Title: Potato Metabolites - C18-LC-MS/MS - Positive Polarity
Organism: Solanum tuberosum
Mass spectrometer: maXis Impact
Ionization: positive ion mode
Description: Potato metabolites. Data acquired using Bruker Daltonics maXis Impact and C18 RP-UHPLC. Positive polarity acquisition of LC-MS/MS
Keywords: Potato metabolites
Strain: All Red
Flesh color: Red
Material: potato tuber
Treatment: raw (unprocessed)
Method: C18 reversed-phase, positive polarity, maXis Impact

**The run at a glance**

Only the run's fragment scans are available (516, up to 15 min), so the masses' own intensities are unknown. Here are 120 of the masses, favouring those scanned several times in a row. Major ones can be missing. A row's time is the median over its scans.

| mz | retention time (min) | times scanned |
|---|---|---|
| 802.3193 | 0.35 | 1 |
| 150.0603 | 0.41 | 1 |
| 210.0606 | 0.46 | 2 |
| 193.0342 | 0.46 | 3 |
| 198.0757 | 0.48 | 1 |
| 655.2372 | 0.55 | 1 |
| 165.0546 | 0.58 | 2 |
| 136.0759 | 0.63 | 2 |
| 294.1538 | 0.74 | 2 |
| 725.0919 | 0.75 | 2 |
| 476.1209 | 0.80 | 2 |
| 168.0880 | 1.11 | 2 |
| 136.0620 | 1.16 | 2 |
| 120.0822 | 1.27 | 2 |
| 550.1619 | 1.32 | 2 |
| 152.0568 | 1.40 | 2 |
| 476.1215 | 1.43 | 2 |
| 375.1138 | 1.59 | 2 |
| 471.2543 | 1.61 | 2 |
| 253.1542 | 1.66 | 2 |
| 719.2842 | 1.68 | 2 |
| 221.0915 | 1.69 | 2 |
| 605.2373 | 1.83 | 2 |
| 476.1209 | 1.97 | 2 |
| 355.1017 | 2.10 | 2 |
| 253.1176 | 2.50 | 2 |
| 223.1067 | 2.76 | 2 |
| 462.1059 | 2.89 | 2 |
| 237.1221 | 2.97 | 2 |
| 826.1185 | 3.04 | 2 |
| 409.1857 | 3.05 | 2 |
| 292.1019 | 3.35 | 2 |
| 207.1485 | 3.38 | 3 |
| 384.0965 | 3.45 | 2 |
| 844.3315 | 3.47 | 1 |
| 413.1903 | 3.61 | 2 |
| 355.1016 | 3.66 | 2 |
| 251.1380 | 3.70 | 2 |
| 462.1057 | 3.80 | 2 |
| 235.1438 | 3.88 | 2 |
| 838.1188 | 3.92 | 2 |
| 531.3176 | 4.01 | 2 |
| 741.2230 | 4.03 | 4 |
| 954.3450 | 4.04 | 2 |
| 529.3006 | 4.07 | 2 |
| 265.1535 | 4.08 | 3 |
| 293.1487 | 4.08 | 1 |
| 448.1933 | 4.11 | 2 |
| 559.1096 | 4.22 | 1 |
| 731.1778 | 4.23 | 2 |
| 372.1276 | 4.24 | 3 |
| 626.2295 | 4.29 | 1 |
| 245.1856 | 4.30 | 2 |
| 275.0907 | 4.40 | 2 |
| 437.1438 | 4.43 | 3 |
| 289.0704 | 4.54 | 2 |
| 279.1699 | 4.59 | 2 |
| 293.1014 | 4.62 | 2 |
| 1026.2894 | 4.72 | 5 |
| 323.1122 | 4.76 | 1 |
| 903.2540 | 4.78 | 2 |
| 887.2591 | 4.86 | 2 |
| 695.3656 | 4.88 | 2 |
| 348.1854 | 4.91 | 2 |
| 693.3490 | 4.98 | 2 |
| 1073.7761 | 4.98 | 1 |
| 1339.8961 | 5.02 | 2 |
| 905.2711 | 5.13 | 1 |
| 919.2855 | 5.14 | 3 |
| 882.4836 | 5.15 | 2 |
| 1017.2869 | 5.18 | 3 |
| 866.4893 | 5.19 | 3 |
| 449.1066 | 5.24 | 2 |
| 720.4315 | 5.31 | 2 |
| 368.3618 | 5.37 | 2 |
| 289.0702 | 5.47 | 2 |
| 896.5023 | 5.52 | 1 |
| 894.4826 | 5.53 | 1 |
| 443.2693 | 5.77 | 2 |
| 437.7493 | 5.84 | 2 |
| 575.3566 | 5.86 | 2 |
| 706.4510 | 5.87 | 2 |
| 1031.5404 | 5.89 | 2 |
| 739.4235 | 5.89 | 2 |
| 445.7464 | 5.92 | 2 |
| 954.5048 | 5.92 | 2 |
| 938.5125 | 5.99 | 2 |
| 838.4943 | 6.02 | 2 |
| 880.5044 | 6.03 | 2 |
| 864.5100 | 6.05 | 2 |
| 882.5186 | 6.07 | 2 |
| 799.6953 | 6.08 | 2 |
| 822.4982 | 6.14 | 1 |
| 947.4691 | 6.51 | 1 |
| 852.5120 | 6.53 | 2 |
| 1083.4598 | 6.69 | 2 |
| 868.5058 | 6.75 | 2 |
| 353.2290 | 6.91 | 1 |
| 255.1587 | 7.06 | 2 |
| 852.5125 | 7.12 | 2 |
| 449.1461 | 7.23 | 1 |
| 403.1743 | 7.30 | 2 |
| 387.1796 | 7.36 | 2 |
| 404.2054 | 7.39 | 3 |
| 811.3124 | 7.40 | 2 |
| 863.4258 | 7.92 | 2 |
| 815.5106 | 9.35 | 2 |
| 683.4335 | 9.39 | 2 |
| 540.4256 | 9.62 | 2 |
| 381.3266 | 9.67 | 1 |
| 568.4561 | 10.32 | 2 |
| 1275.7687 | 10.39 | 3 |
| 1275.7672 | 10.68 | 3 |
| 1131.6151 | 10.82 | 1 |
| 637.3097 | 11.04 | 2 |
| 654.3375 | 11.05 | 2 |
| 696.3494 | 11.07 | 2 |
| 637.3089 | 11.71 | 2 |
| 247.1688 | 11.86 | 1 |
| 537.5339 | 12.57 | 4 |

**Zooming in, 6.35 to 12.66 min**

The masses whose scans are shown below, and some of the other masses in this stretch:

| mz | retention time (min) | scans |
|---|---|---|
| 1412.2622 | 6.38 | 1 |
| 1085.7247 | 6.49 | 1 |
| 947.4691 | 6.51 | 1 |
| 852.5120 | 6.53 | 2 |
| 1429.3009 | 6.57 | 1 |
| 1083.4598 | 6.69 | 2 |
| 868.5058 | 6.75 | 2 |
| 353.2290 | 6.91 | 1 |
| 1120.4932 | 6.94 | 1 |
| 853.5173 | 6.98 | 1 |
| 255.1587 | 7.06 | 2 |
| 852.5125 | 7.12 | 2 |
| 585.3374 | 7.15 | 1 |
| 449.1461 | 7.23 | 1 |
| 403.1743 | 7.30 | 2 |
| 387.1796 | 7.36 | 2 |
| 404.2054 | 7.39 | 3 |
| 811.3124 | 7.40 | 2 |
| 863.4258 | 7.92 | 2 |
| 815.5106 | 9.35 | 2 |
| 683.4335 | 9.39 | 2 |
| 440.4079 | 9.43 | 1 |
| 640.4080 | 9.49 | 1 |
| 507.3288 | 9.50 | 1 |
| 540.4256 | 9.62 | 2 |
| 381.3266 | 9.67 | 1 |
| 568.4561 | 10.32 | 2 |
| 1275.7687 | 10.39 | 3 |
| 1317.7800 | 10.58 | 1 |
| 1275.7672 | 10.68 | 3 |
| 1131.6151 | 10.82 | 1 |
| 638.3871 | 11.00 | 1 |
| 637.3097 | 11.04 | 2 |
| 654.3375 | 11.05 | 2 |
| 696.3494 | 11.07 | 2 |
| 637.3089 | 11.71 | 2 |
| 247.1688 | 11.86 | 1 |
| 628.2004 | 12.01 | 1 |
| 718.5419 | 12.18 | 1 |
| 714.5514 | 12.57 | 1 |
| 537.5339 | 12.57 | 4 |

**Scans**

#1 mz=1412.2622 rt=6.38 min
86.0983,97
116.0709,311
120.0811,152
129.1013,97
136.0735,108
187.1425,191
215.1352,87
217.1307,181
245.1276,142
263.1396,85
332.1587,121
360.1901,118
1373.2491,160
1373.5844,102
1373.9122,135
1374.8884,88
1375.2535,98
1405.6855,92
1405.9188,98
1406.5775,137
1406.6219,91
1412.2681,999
Low-mass fragments fit 120.0811 C8H10N+, 116.0709 C5H10NO2+. Commonly read as 120.0811 (phenylalanine immonium), though other structures fit.

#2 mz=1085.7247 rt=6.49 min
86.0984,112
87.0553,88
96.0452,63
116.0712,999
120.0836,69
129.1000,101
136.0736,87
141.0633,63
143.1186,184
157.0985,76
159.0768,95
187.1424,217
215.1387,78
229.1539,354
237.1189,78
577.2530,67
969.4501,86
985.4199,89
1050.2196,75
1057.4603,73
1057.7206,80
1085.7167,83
Low-mass fragments fit 143.1186 C7H15N2O+, 116.0712 C5H10NO2+, 96.0452 C5H6NO+, 87.0553 C3H7N2O+.

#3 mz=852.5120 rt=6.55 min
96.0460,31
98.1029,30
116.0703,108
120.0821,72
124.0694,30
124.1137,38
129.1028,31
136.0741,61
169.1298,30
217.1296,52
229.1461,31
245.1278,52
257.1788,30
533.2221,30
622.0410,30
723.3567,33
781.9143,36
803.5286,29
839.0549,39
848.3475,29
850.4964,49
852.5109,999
Low-mass fragments fit 129.1028 C6H13N2O+, 116.0703 C5H10NO2+.

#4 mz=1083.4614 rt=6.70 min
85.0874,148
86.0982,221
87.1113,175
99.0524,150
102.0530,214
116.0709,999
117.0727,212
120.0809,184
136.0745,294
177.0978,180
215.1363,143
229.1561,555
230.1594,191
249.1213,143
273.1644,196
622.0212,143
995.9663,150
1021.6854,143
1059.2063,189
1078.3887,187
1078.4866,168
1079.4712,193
Low-mass fragments fit 120.0809 C8H10N+, 116.0709 C5H10NO2+. Commonly read as 120.0809 (phenylalanine immonium), though other structures fit.

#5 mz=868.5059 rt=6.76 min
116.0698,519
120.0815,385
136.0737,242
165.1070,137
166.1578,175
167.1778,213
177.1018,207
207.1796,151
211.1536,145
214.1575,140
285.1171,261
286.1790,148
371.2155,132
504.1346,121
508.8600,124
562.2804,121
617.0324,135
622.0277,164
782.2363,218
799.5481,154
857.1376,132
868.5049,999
Low-mass fragments fit 120.0815 C8H10N+, 116.0698 C5H10NO2+. Commonly read as 120.0815 (phenylalanine immonium), though other structures fit.

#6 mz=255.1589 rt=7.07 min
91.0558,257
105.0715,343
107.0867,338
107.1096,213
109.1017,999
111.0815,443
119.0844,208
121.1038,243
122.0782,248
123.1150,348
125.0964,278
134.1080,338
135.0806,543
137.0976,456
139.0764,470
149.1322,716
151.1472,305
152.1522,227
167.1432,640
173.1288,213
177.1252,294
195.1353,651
Likely formula C14H22O4 ([M+H]+, ion C14H23O4+).
Peaks:
167.1432 = C11H19O+ loss of C3H4O3
151.1472 = C11H19+
149.1322 = C11H17+
139.0764 = C8H11O2+
135.0806 = C9H11O+
134.1080 = C10H14+•
125.0964 = C8H13O+
119.0844 = C9H11+
111.0815 = C7H11O+
109.1017 = C8H13+

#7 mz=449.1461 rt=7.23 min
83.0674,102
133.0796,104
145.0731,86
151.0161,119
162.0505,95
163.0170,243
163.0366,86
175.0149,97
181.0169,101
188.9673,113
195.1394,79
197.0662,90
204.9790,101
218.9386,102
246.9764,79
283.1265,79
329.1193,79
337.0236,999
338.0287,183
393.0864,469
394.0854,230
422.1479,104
No annotation.

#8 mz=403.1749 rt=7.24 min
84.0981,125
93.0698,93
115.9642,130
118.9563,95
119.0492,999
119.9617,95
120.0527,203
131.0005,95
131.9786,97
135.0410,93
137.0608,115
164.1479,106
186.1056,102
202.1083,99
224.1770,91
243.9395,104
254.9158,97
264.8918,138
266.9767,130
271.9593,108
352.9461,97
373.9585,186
Best ion formula, uncertain: C22H27O7+. Much of the strong signal is not assigned to this ion.

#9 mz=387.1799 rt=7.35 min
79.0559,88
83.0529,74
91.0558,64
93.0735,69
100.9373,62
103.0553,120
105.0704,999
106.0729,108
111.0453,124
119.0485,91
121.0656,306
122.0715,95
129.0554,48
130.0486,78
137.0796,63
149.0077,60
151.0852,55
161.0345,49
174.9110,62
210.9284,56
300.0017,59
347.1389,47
Tentatively Cc1ccc(C2OC3COC(c4ccc(C)cc4)OC3C(C(O)CO)O2)cc1 or a related isomer (C22H26O6, [M+H]+).
Peaks:
149.0077 = C4H5O6+
129.0554 = C6H9O3+
121.0656 = C8H9O+
119.0485 = C8H7O+
105.0704 = C8H9+
Possible structures for C22H26O6 [M+H]+ (probability):
Cc1ccc(C2OC3COC(c4ccc(C)cc4)OC3C(C(O)CO)O2)cc1: 0.40
Cc1ccc(C2OCC(C(O)C(O)C3COC(c4ccc(C)cc4)O3)O2)cc1: 0.09
Cc1ccc(C2OC3COC(c4ccccc4C)OC3C(C(O)CO)O2)cc1: 0.05
Cc1cccc(C2OC3COC(c4cccc(C)c4)OC3C(C(O)CO)O2)c1: 0.04
something else: 0.42

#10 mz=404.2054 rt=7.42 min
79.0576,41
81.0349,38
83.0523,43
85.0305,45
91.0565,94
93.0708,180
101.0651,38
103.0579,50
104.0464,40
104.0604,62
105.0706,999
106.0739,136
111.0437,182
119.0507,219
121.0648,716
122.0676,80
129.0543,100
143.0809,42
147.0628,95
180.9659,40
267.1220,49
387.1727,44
Elutes with scan 9, and together they fit one molecule, C22H26O6, as [M+H]+ there and [M+NH4]+ here. That would make the ion C22H30NO6+.
Peaks:
267.1220 = C14H19O5+
129.0543 = C6H9O3+
121.0648 = C8H9O+
111.0437 = C6H7O2+
105.0706 = C8H9+
93.0708 = C7H9+

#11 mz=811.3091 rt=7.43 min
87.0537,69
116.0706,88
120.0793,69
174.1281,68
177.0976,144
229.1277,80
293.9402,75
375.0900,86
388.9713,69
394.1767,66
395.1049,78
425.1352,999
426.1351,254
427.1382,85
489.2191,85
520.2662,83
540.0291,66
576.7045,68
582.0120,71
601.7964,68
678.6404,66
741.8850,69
Elutes with scan 9, and together they fit one molecule, C22H26O6, as [M+H]+ there and [2M+K]+ here. From this scan alone: Low-mass fragments fit 174.1281 C12H16N+, 116.0706 C5H10NO2+.

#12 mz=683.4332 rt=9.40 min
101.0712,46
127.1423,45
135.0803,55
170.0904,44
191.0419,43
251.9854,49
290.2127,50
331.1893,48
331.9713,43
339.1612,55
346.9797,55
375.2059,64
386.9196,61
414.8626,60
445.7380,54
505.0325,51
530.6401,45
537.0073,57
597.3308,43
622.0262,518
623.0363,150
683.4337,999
Best ion formula, uncertain: C35H64NaO11+. Another ion of the same compound would help confirm this.

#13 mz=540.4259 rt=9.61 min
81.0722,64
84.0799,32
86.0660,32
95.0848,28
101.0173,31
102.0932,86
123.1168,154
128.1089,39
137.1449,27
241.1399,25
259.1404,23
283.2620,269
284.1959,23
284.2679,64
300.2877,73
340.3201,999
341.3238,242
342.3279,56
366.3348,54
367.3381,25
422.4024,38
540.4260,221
Likely formula C31H57NO6 ([M+H]+, ion C31H58NO6+). Likely class: Fatty Acyls.
Peaks:
540.4260 = C31H58NO6+ (precursor)
366.3348 = C23H44NO2+
340.3201 = C21H42NO2+
300.2877 = C18H38NO2+
283.2620 = C18H35O2+
123.1168 = C9H15+
Possible structures for C31H57NO6 [M+H]+ (probability):
CCCCCCCCCCCCCCCC(=O)OCCN1C(C)(C)CC(OC(=O)CCC(=O)O)CC1(C)C (in silico): 0.23
something else: 0.77

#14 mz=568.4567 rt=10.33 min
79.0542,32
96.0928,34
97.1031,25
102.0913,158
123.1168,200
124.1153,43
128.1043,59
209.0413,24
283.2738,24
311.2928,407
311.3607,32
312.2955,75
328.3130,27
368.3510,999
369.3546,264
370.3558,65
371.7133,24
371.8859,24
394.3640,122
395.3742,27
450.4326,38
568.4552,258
Likely formula C33H61NO6 ([M+H]+, ion C33H62NO6+).
Peaks:
568.4552 = C33H62NO6+ (precursor)
368.3510 = C23H46NO2+
311.2928 = C20H39O2+
123.1168 = C9H15+
102.0913 = C5H12NO+
Possible structures for C33H61NO6 [M+H]+ (probability):
CCCCCCCCCCCCCCCCCC(=O)OCCN1C(C)(C)CC(OC(=O)CCC(=O)O)CC1(C)C (in silico): 0.21
something else: 0.79

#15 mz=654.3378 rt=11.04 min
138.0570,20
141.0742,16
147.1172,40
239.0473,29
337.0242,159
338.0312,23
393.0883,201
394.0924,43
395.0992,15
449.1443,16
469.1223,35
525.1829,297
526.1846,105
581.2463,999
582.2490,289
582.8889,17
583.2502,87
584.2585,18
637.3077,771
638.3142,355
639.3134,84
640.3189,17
No confident match or formula.

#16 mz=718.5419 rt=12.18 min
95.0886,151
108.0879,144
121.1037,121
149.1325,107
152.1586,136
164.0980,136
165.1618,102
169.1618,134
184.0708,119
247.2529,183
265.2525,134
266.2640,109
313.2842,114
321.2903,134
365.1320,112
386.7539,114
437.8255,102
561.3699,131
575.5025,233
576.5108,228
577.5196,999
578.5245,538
Best ion formula, uncertain: C39H77NO8P+. This scan alone may not settle the call.
Peaks:
578.5245 = C33H73NO4P+
577.5196 = C37H69O4+
576.5108 = C33H71NO4P+
575.5025 = C37H67O4+
265.2525 = C18H33O+
149.1325 = C11H17+

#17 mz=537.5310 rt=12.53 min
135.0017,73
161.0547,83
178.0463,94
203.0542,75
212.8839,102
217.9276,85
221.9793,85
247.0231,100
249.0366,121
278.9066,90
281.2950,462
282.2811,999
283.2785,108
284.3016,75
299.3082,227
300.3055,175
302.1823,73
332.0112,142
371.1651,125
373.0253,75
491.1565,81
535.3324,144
Best ion formula, uncertain: C34H69N2O2+. This scan alone may not settle the call.

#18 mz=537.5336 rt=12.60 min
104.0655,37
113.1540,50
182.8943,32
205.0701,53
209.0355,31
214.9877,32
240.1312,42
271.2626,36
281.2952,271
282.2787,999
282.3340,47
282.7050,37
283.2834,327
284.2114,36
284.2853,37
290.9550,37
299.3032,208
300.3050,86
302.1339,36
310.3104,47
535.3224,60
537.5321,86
Likely formula C34H68N2O2 ([M+H]+, ion C34H69N2O2+). This scan alone may not settle the call.
Peaks:
537.5321 = C34H69N2O2+ (precursor)
310.3104 = C20H40NO+
282.2787 = C18H36NO+
281.2952 = C18H37N2+
Possible structures for C34H68N2O2 [M+H]+ (probability):
N-[2-(hexadecanoylamino)ethyl]hexadecanamide, CCCCCCCCCCCCCCCC(=O)NCCNC(=O)CCCCCCCCCCCCCCC: 0.18
2-hexyl-N-[2-(2-hexyldecanoylamino)ethyl]decanamide, CCCCCCCCC(CCCCCC)C(=O)NCCNC(=O)C(CCCCCC)CCCCCCCC: 0.03
something else: 0.79

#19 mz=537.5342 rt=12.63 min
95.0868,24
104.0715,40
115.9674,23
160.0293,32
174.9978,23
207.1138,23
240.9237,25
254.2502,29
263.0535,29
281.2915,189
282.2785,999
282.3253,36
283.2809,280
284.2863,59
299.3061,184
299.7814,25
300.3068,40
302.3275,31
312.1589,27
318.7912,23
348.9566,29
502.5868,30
Likely formula C34H68N2O2 ([M+H]+, ion C34H69N2O2+). This scan alone may not settle the call.
Peaks:
299.3061 = C18H39N2O+
282.2785 = C18H36NO+
Possible structures for C34H68N2O2 [M+H]+ (probability):
N-[2-(hexadecanoylamino)ethyl]hexadecanamide, CCCCCCCCCCCCCCCC(=O)NCCNC(=O)CCCCCCCCCCCCCCC: 0.18
2-hexyl-N-[2-(2-hexyldecanoylamino)ethyl]decanamide, CCCCCCCCC(CCCCCC)C(=O)NCCNC(=O)C(CCCCCC)CCCCCCCC: 0.03
something else: 0.79

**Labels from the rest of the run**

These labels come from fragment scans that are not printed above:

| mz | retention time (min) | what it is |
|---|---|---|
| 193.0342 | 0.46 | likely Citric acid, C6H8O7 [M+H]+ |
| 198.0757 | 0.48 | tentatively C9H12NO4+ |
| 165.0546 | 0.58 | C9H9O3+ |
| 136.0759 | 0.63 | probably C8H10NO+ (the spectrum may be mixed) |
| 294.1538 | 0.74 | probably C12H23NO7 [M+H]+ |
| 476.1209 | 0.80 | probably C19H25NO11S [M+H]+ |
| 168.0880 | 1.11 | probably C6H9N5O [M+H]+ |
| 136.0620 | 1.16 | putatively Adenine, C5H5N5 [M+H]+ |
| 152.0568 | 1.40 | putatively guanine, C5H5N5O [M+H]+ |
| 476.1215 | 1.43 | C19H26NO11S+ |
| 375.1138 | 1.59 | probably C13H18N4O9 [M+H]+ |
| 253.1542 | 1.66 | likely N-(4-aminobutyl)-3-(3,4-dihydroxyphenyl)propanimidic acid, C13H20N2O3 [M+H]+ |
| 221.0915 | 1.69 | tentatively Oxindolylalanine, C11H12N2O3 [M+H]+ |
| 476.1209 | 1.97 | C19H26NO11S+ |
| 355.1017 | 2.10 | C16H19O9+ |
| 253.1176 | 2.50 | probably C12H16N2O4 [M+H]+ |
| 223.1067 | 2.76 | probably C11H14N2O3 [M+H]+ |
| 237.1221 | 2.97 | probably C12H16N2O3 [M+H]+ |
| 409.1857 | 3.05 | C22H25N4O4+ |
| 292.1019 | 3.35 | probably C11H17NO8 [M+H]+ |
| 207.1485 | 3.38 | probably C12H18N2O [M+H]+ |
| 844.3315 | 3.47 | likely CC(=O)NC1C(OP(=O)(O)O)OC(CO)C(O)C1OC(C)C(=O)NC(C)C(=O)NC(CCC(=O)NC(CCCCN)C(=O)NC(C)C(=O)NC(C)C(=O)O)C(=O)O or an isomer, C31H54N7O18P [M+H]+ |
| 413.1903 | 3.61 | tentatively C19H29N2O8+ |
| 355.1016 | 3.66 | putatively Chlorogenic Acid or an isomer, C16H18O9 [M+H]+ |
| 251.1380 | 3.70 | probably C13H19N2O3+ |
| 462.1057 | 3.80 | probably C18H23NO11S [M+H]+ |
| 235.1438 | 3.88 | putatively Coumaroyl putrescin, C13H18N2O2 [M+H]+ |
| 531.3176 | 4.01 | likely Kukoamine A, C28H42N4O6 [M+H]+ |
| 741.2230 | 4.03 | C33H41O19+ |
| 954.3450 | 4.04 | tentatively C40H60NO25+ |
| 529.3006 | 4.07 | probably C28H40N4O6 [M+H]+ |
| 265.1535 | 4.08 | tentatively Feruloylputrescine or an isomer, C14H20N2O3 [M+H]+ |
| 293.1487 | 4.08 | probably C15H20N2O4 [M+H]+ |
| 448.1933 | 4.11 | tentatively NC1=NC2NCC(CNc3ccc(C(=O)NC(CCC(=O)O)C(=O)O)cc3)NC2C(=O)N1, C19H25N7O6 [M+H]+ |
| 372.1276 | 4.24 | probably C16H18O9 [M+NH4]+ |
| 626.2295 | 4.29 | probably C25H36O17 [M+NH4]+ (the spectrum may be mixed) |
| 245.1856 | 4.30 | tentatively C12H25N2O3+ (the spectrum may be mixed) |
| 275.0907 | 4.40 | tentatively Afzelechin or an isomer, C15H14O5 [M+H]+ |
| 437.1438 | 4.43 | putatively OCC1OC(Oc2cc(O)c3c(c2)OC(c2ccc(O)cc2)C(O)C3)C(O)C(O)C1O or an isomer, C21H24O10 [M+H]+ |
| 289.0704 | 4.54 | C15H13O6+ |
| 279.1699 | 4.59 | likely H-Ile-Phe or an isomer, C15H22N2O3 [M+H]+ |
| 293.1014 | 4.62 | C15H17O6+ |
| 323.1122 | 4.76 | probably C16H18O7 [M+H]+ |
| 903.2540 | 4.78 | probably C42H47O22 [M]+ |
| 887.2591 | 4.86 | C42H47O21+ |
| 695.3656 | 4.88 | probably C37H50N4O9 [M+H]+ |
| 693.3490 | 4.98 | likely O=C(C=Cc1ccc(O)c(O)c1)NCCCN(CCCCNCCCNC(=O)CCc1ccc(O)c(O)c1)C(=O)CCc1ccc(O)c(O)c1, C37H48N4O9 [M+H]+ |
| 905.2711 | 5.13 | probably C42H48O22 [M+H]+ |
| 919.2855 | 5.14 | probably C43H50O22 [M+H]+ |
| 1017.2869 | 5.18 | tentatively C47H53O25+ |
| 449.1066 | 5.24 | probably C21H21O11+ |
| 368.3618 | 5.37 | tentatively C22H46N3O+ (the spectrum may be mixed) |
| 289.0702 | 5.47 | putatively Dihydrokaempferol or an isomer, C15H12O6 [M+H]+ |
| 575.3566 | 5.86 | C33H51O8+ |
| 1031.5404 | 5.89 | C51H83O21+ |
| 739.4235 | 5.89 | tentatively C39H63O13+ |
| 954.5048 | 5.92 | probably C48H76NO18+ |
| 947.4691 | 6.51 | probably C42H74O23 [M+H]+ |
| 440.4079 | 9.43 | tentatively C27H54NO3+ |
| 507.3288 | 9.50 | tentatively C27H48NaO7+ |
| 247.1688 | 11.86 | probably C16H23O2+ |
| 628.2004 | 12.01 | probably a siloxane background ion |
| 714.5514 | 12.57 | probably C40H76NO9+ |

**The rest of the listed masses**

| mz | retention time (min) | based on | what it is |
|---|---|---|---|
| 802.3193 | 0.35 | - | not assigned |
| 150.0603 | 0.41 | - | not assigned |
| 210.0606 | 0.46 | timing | probably [M+NH4]+ of the molecule that gives 193.0342 (likely Citric acid) |
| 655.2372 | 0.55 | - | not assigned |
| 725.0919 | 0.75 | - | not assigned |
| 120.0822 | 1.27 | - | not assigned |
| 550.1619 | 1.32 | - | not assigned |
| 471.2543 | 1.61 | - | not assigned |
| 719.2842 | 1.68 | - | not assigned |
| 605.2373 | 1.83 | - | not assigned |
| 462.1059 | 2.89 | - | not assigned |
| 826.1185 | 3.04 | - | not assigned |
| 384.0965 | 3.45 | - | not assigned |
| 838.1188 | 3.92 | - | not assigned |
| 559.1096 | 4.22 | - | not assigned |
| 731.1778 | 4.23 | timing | probably [2M+Na]+ of the molecule that gives 372.1276 (C16H18O9) |
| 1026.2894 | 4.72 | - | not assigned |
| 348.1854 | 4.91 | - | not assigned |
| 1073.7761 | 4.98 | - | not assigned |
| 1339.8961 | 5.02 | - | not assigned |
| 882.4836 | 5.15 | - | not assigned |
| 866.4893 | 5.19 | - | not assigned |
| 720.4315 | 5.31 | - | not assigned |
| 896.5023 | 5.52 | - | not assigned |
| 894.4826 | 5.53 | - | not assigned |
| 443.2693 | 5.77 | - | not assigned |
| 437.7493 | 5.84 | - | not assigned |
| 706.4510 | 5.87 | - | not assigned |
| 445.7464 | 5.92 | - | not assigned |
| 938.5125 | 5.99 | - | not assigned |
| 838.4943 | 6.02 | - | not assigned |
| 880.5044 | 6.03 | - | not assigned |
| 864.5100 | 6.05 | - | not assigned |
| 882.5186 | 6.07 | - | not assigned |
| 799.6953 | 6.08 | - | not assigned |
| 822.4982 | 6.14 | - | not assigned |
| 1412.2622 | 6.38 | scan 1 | not assigned |
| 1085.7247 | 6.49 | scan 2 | not assigned |
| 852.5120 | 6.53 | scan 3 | not assigned |
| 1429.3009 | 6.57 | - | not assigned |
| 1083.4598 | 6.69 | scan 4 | not assigned |
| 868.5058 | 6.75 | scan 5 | not assigned |
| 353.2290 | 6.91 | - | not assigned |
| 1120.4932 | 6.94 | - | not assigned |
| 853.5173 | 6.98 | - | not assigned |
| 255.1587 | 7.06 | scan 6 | probably C14H22O4 [M+H]+ |
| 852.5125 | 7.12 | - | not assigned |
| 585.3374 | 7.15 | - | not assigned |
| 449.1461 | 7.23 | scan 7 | not assigned |
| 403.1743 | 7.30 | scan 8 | tentatively C22H27O7+ (the spectrum may be mixed) |
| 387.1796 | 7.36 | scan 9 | tentatively Cc1ccc(C2OC3COC(c4ccc(C)cc4)OC3C(C(O)CO)O2)cc1 or an isomer, C22H26O6 [M+H]+ |
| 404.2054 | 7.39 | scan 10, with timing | probably [M+NH4]+ of the molecule that gives 387.1796 (C22H26O6) |
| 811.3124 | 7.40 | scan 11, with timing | probably [2M+K]+ of the molecule that gives 387.1796 (C22H26O6) |
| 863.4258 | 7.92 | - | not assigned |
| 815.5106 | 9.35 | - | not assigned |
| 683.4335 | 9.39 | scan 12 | tentatively C35H64NaO11+ |
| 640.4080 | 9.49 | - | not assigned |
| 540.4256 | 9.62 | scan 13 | probably C31H57NO6 [M+H]+ |
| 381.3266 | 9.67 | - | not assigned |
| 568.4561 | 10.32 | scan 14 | probably C33H61NO6 [M+H]+ |
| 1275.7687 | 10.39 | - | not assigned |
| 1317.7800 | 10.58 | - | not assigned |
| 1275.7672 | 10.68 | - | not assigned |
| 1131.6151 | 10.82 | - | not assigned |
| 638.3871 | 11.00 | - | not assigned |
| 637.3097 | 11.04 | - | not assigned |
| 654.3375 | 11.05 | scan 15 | not assigned |
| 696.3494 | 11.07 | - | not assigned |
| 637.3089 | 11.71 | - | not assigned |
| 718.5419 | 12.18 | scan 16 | tentatively C39H77NO8P+ |
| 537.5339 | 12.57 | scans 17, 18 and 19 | probably C34H68N2O2 [M+H]+ |

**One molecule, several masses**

- At 0.46 min, 2 masses probably come from one molecule, likely Citric acid (C6H8O7): 193.0342 [M+H]+ and 210.0606 [M+NH4]+.
- At 4.24 min, 2 masses probably come from one molecule, C16H18O9: 372.1276 [M+NH4]+ and 731.1778 [2M+Na]+.
- At 7.36 min, 3 masses probably come from one molecule, tentatively Cc1ccc(C2OC3COC(c4ccc(C)cc4)OC3C(C(O)CO)O2)cc1 or an isomer (C22H26O6): 387.1796 [M+H]+, 404.2054 [M+NH4]+ and 811.3124 [2M+K]+.